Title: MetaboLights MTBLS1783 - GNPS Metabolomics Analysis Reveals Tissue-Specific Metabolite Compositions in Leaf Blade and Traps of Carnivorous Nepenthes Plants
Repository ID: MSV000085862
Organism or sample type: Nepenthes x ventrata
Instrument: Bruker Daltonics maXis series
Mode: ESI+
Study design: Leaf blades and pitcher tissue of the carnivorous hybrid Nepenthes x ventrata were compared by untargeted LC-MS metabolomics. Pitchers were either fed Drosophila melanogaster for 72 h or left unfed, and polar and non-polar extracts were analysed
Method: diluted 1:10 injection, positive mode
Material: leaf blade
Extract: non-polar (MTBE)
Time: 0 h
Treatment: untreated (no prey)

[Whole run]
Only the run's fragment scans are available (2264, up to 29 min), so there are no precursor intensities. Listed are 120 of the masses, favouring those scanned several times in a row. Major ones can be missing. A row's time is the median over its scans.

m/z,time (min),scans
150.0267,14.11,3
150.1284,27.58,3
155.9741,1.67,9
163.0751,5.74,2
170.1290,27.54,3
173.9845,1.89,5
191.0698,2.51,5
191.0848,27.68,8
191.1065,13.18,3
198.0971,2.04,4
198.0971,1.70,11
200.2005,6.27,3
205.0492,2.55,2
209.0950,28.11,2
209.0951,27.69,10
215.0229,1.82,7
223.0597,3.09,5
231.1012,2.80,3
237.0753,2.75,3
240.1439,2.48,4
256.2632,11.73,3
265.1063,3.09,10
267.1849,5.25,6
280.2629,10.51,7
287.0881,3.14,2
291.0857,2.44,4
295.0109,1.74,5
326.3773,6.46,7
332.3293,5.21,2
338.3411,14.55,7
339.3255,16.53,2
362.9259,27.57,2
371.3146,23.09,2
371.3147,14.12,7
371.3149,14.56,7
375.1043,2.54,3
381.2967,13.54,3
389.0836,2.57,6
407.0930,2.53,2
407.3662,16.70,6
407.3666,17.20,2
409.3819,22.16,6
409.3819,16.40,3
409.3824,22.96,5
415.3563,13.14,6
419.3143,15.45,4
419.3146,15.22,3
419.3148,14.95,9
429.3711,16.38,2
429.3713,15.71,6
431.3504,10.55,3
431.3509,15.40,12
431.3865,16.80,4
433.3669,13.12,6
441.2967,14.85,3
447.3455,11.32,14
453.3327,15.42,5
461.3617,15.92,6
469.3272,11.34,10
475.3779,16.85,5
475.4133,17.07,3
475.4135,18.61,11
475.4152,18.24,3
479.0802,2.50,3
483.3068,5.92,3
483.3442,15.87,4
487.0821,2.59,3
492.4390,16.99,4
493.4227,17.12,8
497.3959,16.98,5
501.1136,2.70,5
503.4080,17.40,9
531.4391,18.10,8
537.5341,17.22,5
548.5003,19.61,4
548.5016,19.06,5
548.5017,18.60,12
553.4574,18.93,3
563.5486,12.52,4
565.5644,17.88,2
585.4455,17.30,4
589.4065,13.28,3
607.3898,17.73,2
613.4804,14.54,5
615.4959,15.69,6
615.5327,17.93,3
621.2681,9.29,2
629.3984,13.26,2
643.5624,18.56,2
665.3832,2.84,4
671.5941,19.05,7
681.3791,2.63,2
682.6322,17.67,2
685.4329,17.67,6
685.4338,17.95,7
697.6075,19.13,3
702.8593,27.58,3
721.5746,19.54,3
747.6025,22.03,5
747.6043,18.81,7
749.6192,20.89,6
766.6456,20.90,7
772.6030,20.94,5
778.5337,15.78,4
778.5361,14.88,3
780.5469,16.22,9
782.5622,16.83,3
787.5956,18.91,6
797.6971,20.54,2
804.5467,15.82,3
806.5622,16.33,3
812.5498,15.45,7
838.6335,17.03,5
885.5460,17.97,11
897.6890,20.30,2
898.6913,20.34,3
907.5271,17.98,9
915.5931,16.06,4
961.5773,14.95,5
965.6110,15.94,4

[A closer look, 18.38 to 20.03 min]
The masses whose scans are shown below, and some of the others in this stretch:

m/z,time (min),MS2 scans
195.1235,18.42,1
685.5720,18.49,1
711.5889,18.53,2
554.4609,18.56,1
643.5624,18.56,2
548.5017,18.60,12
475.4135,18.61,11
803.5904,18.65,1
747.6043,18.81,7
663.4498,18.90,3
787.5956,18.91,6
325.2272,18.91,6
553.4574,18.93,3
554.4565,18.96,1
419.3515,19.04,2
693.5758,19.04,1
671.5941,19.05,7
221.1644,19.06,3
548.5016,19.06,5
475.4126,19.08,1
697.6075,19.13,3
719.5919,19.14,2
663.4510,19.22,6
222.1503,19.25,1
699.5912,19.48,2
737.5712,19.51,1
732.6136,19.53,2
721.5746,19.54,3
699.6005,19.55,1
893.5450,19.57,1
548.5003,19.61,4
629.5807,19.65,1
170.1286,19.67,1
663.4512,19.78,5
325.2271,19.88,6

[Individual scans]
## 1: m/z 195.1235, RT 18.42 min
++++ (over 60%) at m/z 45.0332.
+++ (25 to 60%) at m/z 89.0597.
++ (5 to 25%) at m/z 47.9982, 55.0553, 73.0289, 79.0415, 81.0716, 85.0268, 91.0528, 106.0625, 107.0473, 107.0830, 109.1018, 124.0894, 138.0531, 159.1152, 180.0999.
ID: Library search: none. Ranked ion formulas (unconfirmed): C9H15N4O+ 0.10. By mass alone: 89.0597 C4H9O2+, 45.0332 C2H5O+. Often a marker: 89.0597 (polyethylene glycol unit); isomers are possible.

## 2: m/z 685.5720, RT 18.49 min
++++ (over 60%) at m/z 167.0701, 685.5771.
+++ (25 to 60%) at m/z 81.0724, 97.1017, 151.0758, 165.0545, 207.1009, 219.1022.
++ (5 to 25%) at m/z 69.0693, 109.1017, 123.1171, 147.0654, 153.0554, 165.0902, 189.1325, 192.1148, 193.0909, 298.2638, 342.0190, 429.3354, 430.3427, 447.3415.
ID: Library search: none. No confident formula. By mass alone: 151.0758 C9H11O2+, 123.1171 C9H15+, 109.1017 C8H13+, 97.1017 C7H13+, 69.0693 C5H9+.

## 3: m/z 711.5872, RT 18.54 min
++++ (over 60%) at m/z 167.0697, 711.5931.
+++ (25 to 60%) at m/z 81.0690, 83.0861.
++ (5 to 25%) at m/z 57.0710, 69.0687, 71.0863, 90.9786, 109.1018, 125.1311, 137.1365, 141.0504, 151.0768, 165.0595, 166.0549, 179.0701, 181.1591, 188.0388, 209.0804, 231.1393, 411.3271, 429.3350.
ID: Best ion formula, uncertain: C46H79O5+. This scan alone may not settle the call.
Peak assignments: 711.5931 = C46H79O5+ precursor; 429.3350 = C28H45O3+; 411.3271 = C28H43O2+; 209.0804 = C11H13O4+; 181.1591 = C12H21O+; 179.0701 = C10H11O3+; 167.0697 = C9H11O3+; 109.1018 = C8H13+; 83.0861 = C6H11+; 81.0690 = C6H9+; 71.0863 = C5H11+

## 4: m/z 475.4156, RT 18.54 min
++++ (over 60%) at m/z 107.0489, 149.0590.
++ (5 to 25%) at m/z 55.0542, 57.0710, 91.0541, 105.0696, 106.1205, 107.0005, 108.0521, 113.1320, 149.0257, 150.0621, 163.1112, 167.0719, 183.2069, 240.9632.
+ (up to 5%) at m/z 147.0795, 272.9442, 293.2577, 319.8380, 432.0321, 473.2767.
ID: Likely formula C31H54O3 ([M+H]+, ion C31H55O3+). Likely class: Fatty Acyls.
Peak assignments: 163.1112 = C11H15O+; 149.0590 = C9H9O2+; 113.1320 = C8H17+; 107.0489 = C7H7O+; 105.0696 = C8H9+; 91.0541 = C7H7+; 55.0542 = C4H7+
Ranked candidates for C31H54O3 [M+H]+: octadecyl 3-(3-tert-butyl-4-hydroxyphenyl)propanoate, CCCCCCCCCCCCCCCCCCOC(=O)CCc1ccc(O)c(C(C)(C)C)c1 0.62; tetradecyl 3-(3,5-ditert-butyl-4-hydroxyphenyl)propanoate, CCCCCCCCCCCCCCOC(=O)CCc1cc(C(C)(C)C)c(O)c(C(C)(C)C)c1 0.04; not listed 0.34

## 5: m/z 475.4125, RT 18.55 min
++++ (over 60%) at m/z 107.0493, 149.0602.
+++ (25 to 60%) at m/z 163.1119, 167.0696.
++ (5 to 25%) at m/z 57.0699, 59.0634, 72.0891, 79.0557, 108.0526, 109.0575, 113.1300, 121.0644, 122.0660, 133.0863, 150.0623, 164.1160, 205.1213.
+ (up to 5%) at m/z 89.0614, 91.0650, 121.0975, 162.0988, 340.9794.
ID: Likely formula C31H54O3 ([M+H]+, ion C31H55O3+). Likely class: Fatty Acyls.
Peak assignments: 205.1213 = C13H17O2+; 167.0696 = C9H11O3+; 163.1119 = C11H15O+; 149.0602 = C9H9O2+; 121.0644 = C8H9O+; 107.0493 = C7H7O+; 57.0699 = C4H9+
Ranked candidates for C31H54O3 [M+H]+: octadecyl 3-(3-tert-butyl-4-hydroxyphenyl)propanoate, CCCCCCCCCCCCCCCCCCOC(=O)CCc1ccc(O)c(C(C)(C)C)c1 0.62; tetradecyl 3-(3,5-ditert-butyl-4-hydroxyphenyl)propanoate, CCCCCCCCCCCCCCOC(=O)CCc1cc(C(C)(C)C)c(O)c(C(C)(C)C)c1 0.04; not listed 0.34

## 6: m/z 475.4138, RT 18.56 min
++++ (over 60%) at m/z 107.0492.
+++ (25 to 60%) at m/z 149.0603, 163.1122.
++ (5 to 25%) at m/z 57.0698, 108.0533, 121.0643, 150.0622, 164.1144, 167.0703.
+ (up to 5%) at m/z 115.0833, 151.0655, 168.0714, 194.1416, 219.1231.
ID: The ion is C31H55O3+.
Peak assignments: 167.0703 = C9H11O3+; 163.1122 = C11H15O+; 149.0603 = C9H9O2+; 121.0643 = C8H9O+; 107.0492 = C7H7O+; 57.0698 = C4H9+

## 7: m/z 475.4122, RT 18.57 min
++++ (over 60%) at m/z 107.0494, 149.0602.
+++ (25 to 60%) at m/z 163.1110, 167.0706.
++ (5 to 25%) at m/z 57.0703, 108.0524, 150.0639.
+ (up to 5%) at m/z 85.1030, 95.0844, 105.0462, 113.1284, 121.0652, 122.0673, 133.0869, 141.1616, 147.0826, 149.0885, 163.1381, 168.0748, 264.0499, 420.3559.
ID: Likely formula C31H54O3 ([M+H]+, ion C31H55O3+). Likely class: Fatty Acyls.
Peak assignments: 167.0706 = C9H11O3+; 163.1110 = C11H15O+; 149.0602 = C9H9O2+; 107.0494 = C7H7O+; 57.0703 = C4H9+
Ranked candidates for C31H54O3 [M+H]+: octadecyl 3-(3-tert-butyl-4-hydroxyphenyl)propanoate, CCCCCCCCCCCCCCCCCCOC(=O)CCc1ccc(O)c(C(C)(C)C)c1 0.62; tetradecyl 3-(3,5-ditert-butyl-4-hydroxyphenyl)propanoate, CCCCCCCCCCCCCCOC(=O)CCc1cc(C(C)(C)C)c(O)c(C(C)(C)C)c1 0.04; not listed 0.34

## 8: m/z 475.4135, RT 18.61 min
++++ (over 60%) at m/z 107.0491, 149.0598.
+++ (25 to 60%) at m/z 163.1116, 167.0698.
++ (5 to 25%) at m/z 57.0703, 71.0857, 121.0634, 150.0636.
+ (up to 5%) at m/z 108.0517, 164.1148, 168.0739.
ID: The ion is C31H55O3+. Likely class: Fatty Acyls.
Peak assignments: 167.0698 = C9H11O3+; 163.1116 = C11H15O+; 149.0598 = C9H9O2+; 107.0491 = C7H7O+; 71.0857 = C5H11+; 57.0703 = C4H9+

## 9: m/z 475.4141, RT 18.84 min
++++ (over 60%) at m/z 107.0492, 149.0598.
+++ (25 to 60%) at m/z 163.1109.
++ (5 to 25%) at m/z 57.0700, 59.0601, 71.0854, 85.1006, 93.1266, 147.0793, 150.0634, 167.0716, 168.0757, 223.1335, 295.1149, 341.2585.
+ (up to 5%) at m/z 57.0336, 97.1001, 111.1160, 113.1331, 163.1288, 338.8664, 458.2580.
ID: Likely formula C31H54O3 ([M+H]+, ion C31H55O3+). Likely class: Fatty Acyls.
Peak assignments: 223.1335 = C13H19O3+; 163.1109 = C11H15O+; 149.0598 = C9H9O2+; 113.1331 = C8H17+; 111.1160 = C8H15+; 107.0492 = C7H7O+; 85.1006 = C6H13+; 71.0854 = C5H11+; 57.0700 = C4H9+; 57.0336 = C3H5O+
Ranked candidates for C31H54O3 [M+H]+: octadecyl 3-(3-tert-butyl-4-hydroxyphenyl)propanoate, CCCCCCCCCCCCCCCCCCOC(=O)CCc1ccc(O)c(C(C)(C)C)c1 0.62; tetradecyl 3-(3,5-ditert-butyl-4-hydroxyphenyl)propanoate, CCCCCCCCCCCCCCOC(=O)CCc1cc(C(C)(C)C)c(O)c(C(C)(C)C)c1 0.04; not listed 0.34

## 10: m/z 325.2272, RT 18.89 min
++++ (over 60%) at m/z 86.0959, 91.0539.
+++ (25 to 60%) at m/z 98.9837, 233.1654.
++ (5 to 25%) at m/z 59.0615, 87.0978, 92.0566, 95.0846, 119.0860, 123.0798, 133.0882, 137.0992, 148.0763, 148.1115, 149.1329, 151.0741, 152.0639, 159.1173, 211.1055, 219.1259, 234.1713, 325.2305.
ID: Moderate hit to Denatonium, CC[N+](CC)(CC(=O)Nc1c(C)cccc1C)Cc1ccccc1; C21H29N2O as [M]+. The formula is firmer than the structure. Class: Organic acids and derivatives / Carboxylic acids and derivatives.
Peak assignments: 325.2305 = C21H29N2O+ precursor; 233.1654 = C14H21N2O+; 91.0539 = C7H7+; 86.0959 = C5H12N+

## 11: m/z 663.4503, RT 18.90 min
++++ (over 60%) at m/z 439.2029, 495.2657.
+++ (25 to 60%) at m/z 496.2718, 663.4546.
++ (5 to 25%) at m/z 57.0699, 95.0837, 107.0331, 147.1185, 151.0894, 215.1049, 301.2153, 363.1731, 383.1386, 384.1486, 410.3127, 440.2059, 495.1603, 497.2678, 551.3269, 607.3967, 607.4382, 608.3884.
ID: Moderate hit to Tris(2,4-di-tert-butylphenyl)phosphate, CC(C)(C)c1ccc(OP(=O)(Oc2ccc(C(C)(C)C)cc2C(C)(C)C)Oc2ccc(C(C)(C)C)cc2C(C)(C)C)c(C(C)(C)C)c1; C42H63O4P as [M+H]+. The formula is firmer than the structure. Class: Organic acids and derivatives / Organic phosphoric acids and derivatives.
Peak assignments: 663.4546 = C42H64O4P+ precursor; 551.3269 = C34H48O4P+; 495.2657 = C30H40O4P+; 439.2029 = C26H32O4P+; 384.1486 = C22H25O4P+•; 383.1386 = C22H24O4P+

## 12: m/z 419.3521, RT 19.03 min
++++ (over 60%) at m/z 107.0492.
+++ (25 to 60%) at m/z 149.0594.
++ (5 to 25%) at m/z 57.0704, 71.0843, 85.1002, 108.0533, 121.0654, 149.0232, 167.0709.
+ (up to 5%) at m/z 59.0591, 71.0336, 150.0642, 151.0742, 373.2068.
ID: Likely formula C27H46O3 ([M+H]+, ion C27H47O3+). Likely class: Fatty Acyls.
Peak assignments: 167.0709 = C9H11O3+; 149.0594 = C9H9O2+; 121.0654 = C8H9O+; 107.0492 = C7H7O+; 85.1002 = C6H13+; 57.0704 = C4H9+
Ranked candidates for C27H46O3 [M+H]+: octadecyl 3-(4-hydroxyphenyl)propanoate, CCCCCCCCCCCCCCCCCCOC(=O)CCc1ccc(O)cc1 0.29; not listed 0.71

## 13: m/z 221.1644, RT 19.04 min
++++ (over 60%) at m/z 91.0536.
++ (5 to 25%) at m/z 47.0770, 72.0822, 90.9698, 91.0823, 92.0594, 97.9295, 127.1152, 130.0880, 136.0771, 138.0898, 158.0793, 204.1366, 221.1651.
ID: Likely formula C13H20N2O ([M+H]+, ion C13H21N2O+).
Peak assignments: 221.1651 = C13H21N2O+ precursor; 91.0536 = C7H7+

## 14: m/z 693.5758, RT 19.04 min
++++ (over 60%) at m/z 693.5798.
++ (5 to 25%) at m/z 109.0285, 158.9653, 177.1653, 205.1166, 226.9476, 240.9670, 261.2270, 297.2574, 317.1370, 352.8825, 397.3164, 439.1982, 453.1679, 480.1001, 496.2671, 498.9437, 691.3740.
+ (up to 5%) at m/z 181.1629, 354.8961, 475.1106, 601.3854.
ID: Best ion formula, uncertain: C44H78NaO4+. This ion alone may not settle the call.

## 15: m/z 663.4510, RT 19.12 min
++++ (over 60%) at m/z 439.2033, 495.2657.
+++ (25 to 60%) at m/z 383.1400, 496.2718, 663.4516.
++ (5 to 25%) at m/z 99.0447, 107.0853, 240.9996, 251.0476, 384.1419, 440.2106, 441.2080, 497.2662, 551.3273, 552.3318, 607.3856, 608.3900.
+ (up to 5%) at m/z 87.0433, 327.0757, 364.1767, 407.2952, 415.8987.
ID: Formula C42H63O4P, ion [M+H]+. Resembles Tris(2,4-di-tert-butylphenyl)phosphate (CC(C)(C)c1ccc(OP(=O)(Oc2ccc(C(C)(C)C)cc2C(C)(C)C)Oc2ccc(C(C)(C)C)cc2C(C)(C)C)c(C(C)(C)C)c1) but not peak for peak; possibly an isomer. (Organic phosphoric acids and derivatives).
Peak assignments: 663.4516 = C42H64O4P+ precursor; 551.3273 = C34H48O4P+; 495.2657 = C30H40O4P+; 440.2106 = C26H33O4P+•; 439.2033 = C26H32O4P+; 383.1400 = C22H24O4P+

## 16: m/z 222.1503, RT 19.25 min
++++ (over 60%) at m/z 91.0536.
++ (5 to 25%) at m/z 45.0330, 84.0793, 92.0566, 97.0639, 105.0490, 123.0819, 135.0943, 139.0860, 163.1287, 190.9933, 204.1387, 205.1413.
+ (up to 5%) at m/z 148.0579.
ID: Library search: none. No confident formula. By mass alone: 45.0330 C2H5O+.

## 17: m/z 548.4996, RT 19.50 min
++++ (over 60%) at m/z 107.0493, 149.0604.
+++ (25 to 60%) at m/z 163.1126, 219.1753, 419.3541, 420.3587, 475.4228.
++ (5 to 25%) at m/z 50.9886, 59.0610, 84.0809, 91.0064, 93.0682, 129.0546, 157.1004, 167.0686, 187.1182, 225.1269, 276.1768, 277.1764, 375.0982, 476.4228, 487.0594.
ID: Best ion formula, uncertain: C35H66NO3+. This scan alone may not settle the call.
Peak assignments: 476.4228 = C31H56O3+•; 420.3587 = C27H48O3+•; 163.1126 = C11H15O+; 157.1004 = C12H13+; 149.0604 = C9H9O2+; 129.0546 = C6H9O3+; 107.0493 = C7H7O+
Ranked candidates for C35H62O3 [M+NH4]+: Irganox 1076, CCCCCCCCCCCCCCCCCCOC(=O)CCc1cc(C(C)(C)C)c(O)c(C(C)(C)C)c1 0.23; CCCCCCCCCCCCCCCCC(C)OC(=O)CCc1cc(C(C)(C)C)c(O)c(C(C)(C)C)c1 0.03; not listed 0.74

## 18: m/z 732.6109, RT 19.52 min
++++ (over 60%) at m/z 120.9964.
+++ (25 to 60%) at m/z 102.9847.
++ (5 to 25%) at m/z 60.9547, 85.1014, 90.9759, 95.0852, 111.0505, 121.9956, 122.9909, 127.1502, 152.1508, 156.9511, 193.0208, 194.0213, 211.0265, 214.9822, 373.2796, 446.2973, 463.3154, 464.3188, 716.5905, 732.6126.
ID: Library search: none. No confident formula. By mass alone: 95.0852 C7H11+, 85.1014 C6H13+.

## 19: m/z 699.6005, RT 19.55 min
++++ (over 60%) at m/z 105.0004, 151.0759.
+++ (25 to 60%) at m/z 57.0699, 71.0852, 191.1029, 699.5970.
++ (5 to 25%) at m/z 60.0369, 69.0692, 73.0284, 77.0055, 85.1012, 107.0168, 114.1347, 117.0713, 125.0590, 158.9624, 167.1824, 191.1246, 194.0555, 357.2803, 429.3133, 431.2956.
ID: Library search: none. No confident formula. By mass alone: 151.0759 C9H11O2+, 85.1012 C6H13+, 73.0284 C3H5O2+, 71.0852 C5H11+, 69.0692 C5H9+, 57.0699 C4H9+.

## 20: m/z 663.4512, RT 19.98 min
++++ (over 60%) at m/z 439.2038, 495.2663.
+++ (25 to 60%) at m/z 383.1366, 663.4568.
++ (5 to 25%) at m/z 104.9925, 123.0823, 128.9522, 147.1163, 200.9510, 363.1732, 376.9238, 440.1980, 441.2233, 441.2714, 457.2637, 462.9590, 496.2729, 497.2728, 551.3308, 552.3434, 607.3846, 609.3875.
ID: Likely formula C42H63O4P ([M+H]+, ion C42H64O4P+). Likely class: Organic phosphoric acids and derivatives.
Peak assignments: 663.4568 = C42H64O4P+ precursor; 551.3308 = C34H48O4P+; 496.2729 = C30H41O4P+•; 495.2663 = C30H40O4P+; 439.2038 = C26H32O4P+; 147.1163 = C11H15+
Ranked candidates for C42H63O4P [M+H]+: Tris(2,4-di-tert-butylphenyl)phosphate, CC(C)(C)c1ccc(OP(=O)(Oc2ccc(C(C)(C)C)cc2C(C)(C)C)Oc2ccc(C(C)(C)C)cc2C(C)(C)C)c(C(C)(C)C)c1 0.28; bis(2,3-ditert-butylphenyl) (4-octylphenyl) phosphate, CCCCCCCCc1ccc(OP(=O)(Oc2cccc(C(C)(C)C)c2C(C)(C)C)Oc2cccc(C(C)(C)C)c2C(C)(C)C)cc1 0.03; not listed 0.69

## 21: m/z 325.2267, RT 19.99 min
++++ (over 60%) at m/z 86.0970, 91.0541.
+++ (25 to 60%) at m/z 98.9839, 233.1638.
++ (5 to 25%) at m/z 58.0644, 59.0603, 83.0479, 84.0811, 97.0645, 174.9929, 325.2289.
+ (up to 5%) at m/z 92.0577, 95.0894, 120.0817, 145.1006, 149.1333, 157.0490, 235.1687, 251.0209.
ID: Level 3: C21H29N2O | [M]+ | Denatonium or isomer | CC[N+](CC)(CC(=O)Nc1c(C)cccc1C)Cc1ccccc1. Belongs to Organic acids and derivatives > Carboxylic acids and derivatives.
Peak assignments: 325.2289 = C21H29N2O+ precursor; 233.1638 = C14H21N2O+; 91.0541 = C7H7+; 86.0970 = C5H12N+; 84.0811 = C5H10N+; 58.0644 = C3H8N+

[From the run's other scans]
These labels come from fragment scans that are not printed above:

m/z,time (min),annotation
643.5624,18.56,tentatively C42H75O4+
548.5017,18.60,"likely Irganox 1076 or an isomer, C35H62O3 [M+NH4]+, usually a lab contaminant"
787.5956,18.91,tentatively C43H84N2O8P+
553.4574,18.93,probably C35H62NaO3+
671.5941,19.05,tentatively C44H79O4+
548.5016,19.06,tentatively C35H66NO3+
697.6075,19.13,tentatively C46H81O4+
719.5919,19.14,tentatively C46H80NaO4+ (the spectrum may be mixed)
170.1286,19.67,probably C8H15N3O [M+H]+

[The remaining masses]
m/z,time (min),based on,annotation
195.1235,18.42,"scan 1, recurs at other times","unassigned (perhaps background, or a peak's tail)"
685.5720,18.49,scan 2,unassigned
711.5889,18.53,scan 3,tentatively C46H79O5+
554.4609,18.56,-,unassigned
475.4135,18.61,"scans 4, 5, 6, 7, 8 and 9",probably C31H54O3 [M+H]+
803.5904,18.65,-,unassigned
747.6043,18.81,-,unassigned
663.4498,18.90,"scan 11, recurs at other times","tentatively Tris(2,4-di-tert-butylphenyl)phosphate or an isomer, C42H63O4P [M+H]+, usually a lab contaminant (perhaps background, or a peak's tail)"
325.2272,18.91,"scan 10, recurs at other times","tentatively Denatonium or an isomer, C21H29N2O [M]+, usually a lab contaminant (perhaps background, or a peak's tail)"
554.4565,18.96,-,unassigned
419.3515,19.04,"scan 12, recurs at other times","probably C27H46O3 [M+H]+ (perhaps background, or a peak's tail)"
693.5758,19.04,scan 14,tentatively C44H78NaO4+
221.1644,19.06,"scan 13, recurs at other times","probably C13H20N2O [M+H]+ (perhaps background, or a peak's tail)"
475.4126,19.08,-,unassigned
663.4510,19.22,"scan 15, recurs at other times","tentatively Tris(2,4-di-tert-butylphenyl)phosphate or an isomer, C42H63O4P [M+H]+, usually a lab contaminant (perhaps background, or a peak's tail)"
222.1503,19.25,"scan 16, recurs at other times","unassigned (perhaps background, or a peak's tail)"
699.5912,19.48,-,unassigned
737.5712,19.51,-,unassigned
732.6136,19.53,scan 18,unassigned
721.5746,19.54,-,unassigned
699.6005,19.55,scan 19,unassigned
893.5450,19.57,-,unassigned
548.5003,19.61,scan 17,tentatively C35H66NO3+
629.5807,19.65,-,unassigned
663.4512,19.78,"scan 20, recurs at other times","probably C42H63O4P [M+H]+ (perhaps background, or a peak's tail)"
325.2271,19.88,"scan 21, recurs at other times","tentatively Denatonium or an isomer, C21H29N2O [M]+, usually a lab contaminant (perhaps background, or a peak's tail)"